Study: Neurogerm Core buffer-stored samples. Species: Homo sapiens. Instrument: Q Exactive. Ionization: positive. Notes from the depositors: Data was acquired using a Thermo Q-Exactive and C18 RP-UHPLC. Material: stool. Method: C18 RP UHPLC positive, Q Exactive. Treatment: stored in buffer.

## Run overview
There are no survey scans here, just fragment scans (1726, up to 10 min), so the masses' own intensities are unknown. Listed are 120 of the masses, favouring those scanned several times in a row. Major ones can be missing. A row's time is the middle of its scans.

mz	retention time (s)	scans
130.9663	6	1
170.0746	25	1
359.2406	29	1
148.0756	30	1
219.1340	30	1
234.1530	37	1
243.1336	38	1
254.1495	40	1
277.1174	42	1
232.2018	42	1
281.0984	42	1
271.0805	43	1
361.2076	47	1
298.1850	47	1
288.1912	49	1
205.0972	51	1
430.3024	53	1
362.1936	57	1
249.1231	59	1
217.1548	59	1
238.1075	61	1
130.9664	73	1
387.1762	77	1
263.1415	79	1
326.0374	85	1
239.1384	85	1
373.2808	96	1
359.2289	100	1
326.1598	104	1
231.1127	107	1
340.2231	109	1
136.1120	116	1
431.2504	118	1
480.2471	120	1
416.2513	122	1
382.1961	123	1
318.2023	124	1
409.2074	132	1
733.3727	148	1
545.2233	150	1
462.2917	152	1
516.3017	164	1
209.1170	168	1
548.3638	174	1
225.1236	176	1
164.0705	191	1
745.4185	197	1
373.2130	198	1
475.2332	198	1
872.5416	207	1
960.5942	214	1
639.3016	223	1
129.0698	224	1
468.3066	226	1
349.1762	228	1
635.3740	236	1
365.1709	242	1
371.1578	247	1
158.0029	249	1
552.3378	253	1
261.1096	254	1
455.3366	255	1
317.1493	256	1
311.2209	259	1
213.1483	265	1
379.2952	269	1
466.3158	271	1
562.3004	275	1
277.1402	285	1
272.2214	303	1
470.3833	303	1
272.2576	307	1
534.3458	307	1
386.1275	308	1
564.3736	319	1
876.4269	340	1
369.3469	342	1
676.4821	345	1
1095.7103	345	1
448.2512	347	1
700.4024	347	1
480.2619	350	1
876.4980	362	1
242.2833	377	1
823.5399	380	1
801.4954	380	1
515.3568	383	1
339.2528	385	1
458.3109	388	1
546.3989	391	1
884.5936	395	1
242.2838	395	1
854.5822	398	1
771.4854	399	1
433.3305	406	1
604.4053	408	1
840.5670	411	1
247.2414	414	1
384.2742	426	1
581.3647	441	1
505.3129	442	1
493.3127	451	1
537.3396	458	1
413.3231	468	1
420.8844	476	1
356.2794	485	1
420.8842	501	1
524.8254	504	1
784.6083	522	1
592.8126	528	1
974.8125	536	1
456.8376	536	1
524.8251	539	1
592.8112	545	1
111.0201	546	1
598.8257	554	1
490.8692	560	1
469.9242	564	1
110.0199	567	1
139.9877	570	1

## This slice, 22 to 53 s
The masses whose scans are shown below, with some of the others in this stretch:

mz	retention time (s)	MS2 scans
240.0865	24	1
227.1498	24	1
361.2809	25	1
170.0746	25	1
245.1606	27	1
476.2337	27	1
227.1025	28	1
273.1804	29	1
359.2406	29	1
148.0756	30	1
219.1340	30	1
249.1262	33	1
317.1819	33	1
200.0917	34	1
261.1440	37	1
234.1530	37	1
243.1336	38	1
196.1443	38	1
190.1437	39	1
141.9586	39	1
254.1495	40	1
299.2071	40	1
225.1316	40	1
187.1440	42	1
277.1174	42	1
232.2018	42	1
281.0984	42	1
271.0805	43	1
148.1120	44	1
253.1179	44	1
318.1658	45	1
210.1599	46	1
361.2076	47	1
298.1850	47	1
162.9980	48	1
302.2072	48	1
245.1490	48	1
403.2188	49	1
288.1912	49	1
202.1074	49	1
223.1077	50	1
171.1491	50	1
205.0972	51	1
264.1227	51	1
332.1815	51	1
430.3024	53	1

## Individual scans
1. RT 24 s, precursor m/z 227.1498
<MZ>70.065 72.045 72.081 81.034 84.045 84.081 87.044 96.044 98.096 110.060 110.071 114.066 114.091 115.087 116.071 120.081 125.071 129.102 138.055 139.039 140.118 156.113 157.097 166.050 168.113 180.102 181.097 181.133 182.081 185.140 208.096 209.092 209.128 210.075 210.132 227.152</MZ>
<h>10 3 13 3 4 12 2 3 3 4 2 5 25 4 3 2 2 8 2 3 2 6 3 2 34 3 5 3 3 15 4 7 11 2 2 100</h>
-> Mass differences fit C2H2O to 185.140. By mass alone: 168.113 C8H14N3O+, 114.091 C6H12NO+, 84.081 C5H10N+, 72.081 C4H10N+, 70.065 C4H8N+. Tentative formulas, best first: C10H19N4O2+ 0.29.

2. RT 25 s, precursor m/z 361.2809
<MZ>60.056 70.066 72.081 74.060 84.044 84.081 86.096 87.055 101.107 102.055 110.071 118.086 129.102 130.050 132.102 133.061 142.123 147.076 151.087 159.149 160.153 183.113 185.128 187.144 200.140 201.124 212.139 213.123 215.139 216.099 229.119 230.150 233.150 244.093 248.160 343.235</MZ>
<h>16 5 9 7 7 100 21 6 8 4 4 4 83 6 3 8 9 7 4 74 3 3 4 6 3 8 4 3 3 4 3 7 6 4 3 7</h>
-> By mass alone: 159.149 C8H19N2O+, 142.123 C8H16NO+, 129.102 C6H13N2O+, 86.096 C5H12N+, 84.081 C5H10N+. Tentative formulas, best first: C17H37N4O4+ 0.46.

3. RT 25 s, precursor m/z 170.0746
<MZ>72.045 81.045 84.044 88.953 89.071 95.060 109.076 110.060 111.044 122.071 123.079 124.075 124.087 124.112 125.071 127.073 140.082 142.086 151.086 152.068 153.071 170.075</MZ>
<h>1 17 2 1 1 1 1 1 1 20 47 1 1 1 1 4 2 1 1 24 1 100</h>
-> Mass differences fit CH4S to 122.071. Ion formula probably C7H12N3S+. The call may need more than this one scan.
Structure candidates for C7H11N3S [M+H]+, most likely first:
  0.34 2-methyl-5-(methylsulfanylmethyl)pyrimidin-4-amine, CSCc1cnc(C)nc1N
  0.66 something else

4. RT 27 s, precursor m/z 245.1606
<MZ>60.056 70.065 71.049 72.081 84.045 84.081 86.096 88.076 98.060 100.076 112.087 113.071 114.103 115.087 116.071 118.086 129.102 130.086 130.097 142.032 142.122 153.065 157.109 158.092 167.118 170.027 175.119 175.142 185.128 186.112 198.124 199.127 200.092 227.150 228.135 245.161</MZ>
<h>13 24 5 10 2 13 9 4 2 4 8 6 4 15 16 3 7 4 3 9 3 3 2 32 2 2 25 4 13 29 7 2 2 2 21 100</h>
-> C10H20N4O3, [M+H]+: C4:0 N-Acyl Arginine or an isomer (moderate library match). NC(N)=NCCCC(NC(=O)CCC)C(=O)O

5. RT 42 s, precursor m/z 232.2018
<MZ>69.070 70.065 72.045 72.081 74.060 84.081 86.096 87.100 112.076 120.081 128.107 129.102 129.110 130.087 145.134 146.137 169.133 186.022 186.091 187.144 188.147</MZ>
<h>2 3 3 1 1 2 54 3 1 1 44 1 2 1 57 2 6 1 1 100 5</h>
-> Likely formula C11H22N2O2 ([M+NH4]+, ion C11H26N3O2+). Likely class: Carboxylic acids and derivatives.

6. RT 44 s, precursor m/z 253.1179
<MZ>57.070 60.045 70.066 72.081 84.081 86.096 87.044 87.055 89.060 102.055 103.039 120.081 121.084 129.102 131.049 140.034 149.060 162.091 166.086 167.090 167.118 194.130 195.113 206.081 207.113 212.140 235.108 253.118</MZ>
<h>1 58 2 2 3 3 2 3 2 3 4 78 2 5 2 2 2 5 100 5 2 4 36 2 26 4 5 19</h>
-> Tentative: Ser-phe (C12H16N2O4, [M+H]+), NC(CO)C(=O)NC(Cc1ccccc1)C(=O)O, or a close isomer.

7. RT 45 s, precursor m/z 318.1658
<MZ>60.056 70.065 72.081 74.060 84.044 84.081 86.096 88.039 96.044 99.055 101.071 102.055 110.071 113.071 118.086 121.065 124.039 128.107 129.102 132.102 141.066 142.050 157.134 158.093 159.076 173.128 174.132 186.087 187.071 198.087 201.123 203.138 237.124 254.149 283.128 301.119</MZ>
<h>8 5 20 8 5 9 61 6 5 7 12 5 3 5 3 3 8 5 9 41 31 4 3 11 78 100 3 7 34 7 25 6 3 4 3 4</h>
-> Likely formula C13H23N3O6 ([M+H]+, ion C13H24N3O6+).

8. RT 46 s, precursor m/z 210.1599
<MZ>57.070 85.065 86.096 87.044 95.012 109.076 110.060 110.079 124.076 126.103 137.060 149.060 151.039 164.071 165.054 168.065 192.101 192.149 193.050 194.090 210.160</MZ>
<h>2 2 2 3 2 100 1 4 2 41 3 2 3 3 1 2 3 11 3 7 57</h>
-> Likely formula C11H19N3O ([M+H]+, ion C11H20N3O+). Likely class: Fatty Acyls.

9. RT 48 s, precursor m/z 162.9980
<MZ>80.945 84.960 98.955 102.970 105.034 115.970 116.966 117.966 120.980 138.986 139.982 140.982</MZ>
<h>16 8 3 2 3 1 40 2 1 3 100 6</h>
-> Likely inorganic or metal-containing ion.

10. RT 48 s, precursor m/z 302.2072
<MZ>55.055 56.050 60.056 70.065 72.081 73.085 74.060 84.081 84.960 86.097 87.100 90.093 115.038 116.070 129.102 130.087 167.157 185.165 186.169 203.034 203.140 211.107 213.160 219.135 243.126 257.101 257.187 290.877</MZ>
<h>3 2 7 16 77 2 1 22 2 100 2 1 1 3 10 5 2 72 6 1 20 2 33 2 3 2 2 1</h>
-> [M+H]+ of C14H27N3O4; a weak lead is Ile-Val-Ala, CCC(C)C(N)C(=O)NC(C(=O)NC(C)C(=O)O)C(C)C or something close to it.
Structure candidates for C14H27N3O4 [M+H]+, most likely first:
  0.24 Ile-Val-Ala, CCC(C)C(N)C(=O)NC(C(=O)NC(C)C(=O)O)C(C)C
  0.04 Val-Ile-Ala, CCC(C)C(NC(=O)C(N)C(C)C)C(=O)NC(C)C(=O)O
  0.03 Leu-Val-Ala, CC(C)CC(N)C(=O)NC(C(=O)NC(C)C(=O)O)C(C)C
  0.69 something else

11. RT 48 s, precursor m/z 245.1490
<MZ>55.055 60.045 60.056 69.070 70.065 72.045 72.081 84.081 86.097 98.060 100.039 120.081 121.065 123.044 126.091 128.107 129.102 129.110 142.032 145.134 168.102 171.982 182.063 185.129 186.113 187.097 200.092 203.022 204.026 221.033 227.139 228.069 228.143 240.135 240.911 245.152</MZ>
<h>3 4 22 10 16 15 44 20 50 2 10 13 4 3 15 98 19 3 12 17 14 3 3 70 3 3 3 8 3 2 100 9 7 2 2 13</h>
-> Likely formula C11H20N2O4 ([M+H]+, ion C11H21N2O4+). Likely class: Fatty Acyls.
Structure candidates for C11H20N2O4 [M+H]+, most likely first:
  0.22 CC(=O)NCCCCCNC(=O)CCC(=O)O (in silico)
  0.78 something else

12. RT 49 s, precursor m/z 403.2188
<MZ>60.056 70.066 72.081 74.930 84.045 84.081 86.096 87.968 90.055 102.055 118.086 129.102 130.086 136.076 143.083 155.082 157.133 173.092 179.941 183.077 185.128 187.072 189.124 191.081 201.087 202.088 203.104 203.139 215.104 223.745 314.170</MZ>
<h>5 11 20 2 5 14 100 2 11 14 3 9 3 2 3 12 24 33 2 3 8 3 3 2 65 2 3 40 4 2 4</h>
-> Likely formula C17H30N4O7 ([M+H]+, ion C17H31N4O7+).

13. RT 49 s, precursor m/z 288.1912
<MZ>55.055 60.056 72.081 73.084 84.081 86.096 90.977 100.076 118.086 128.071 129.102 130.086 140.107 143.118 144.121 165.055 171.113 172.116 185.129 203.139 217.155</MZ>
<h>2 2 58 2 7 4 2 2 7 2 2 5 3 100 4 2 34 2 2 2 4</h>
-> [M+H]+ of C13H25N3O4; a weak lead is Ala-Val-Val, CC(N)C(=O)NC(C(=O)NC(C(=O)O)C(C)C)C(C)C or something close to it.

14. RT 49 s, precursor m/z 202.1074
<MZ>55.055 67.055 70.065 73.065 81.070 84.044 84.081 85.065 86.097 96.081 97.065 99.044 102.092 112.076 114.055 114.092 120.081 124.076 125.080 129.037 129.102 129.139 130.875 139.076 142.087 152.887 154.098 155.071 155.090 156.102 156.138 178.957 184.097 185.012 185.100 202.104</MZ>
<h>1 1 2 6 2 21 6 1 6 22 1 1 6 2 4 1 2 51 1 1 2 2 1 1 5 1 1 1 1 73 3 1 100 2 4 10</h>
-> The ion is C9H16NO4+.

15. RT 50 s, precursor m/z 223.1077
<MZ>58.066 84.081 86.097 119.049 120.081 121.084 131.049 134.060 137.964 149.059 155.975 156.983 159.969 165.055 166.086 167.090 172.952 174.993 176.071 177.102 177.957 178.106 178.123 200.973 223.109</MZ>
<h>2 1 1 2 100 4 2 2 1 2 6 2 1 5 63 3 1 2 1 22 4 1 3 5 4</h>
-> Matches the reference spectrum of Glycyl-L-phenylalanine. Formula C11H14N2O3, ion [M+H]+, structure NCC(=O)NC(Cc1ccccc1)C(=O)O. Belongs to Organic acids and derivatives / Carboxylic acids and derivatives.

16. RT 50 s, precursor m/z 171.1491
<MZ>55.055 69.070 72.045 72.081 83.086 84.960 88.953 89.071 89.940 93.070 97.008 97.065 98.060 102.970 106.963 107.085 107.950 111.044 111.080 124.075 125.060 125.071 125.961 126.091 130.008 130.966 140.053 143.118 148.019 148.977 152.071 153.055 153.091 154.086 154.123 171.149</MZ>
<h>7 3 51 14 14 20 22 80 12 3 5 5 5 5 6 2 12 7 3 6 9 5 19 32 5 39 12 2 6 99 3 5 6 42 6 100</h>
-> Mass differences fit C2H7N to 126.091. Ion formula probably C9H19N2O+.

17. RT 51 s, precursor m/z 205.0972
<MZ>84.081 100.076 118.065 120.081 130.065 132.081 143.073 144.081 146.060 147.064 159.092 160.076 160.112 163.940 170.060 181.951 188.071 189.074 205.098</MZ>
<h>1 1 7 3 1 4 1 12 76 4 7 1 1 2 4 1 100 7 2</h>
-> C11H12N2O2, seen as [M+H]+. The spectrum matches Tryptophan, c1ccc2[nH]cc(CC(N)C(=O)O)c2c1 (MSI level 2). Could also be O=C(O)CNCc1c[nH]c2ccccc12.

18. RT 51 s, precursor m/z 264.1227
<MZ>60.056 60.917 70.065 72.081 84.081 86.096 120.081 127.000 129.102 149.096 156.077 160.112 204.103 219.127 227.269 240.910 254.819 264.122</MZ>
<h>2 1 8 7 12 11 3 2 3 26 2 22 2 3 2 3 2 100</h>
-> The ion is C14H18NO4+.

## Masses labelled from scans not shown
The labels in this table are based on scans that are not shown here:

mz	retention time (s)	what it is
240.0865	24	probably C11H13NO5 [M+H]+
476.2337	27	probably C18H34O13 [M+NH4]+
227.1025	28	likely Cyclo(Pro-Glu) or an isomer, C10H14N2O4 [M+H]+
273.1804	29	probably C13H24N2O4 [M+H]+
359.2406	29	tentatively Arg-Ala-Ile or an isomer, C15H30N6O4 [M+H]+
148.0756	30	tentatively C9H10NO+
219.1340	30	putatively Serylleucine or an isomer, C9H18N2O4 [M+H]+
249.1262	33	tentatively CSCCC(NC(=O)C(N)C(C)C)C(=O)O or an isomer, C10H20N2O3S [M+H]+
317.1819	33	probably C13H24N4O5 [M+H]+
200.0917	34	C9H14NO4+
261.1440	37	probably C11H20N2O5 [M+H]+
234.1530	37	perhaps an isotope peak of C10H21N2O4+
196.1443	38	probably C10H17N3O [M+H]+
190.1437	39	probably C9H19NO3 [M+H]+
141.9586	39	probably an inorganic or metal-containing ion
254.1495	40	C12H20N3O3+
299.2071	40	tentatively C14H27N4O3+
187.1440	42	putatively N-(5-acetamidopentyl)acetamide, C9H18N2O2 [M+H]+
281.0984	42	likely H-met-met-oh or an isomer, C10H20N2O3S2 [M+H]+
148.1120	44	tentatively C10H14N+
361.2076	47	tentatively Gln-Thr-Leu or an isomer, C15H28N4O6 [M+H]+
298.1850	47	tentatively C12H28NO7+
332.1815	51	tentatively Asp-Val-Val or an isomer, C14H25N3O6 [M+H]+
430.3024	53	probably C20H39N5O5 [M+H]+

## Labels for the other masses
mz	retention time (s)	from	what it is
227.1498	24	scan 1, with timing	probably [M+H-H2O]+ of the molecule that gives 245.1606 (tentatively C4:0 N-Acyl Arginine or an isomer)
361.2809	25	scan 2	not assigned
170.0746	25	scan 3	tentatively C7H12N3S+
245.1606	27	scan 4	tentatively C4:0 N-Acyl Arginine or an isomer, C10H20N4O3 [M+H]+
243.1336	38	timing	probably [M+H-H2O]+ of the molecule that gives 261.1440 (C11H20N2O5)
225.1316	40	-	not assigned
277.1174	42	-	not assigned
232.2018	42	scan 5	probably C11H22N2O2 [M+NH4]+
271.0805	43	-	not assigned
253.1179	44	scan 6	tentatively Ser-phe or an isomer, C12H16N2O4 [M+H]+
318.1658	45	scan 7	probably C13H23N3O6 [M+H]+
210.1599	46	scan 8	probably C11H19N3O [M+H]+
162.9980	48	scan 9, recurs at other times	probably an inorganic or metal-containing ion (perhaps background, or a peak's tail)
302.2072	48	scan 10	tentatively Ile-Val-Ala or an isomer, C14H27N3O4 [M+H]+
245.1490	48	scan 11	probably C11H20N2O4 [M+H]+
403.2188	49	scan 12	probably C17H30N4O7 [M+H]+
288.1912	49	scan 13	tentatively Ala-Val-Val or an isomer, C13H25N3O4 [M+H]+
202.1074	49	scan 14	C9H16NO4+
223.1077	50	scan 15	putatively Glycyl-L-phenylalanine, C11H14N2O3 [M+H]+
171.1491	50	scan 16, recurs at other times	tentatively C9H19N2O+ (perhaps background, or a peak's tail)
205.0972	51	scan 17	putatively Tryptophan or an isomer, C11H12N2O2 [M+H]+
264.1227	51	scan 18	C14H18NO4+

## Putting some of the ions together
- At 27 s, 2 masses probably come from one molecule, tentatively C4:0 N-Acyl Arginine or an isomer (C10H20N4O3): 245.1606 [M+H]+ and 227.1498 [M+H-H2O]+.
- At 37 s, 2 masses probably come from one molecule, C11H20N2O5: 261.1440 [M+H]+ and 243.1336 [M+H-H2O]+.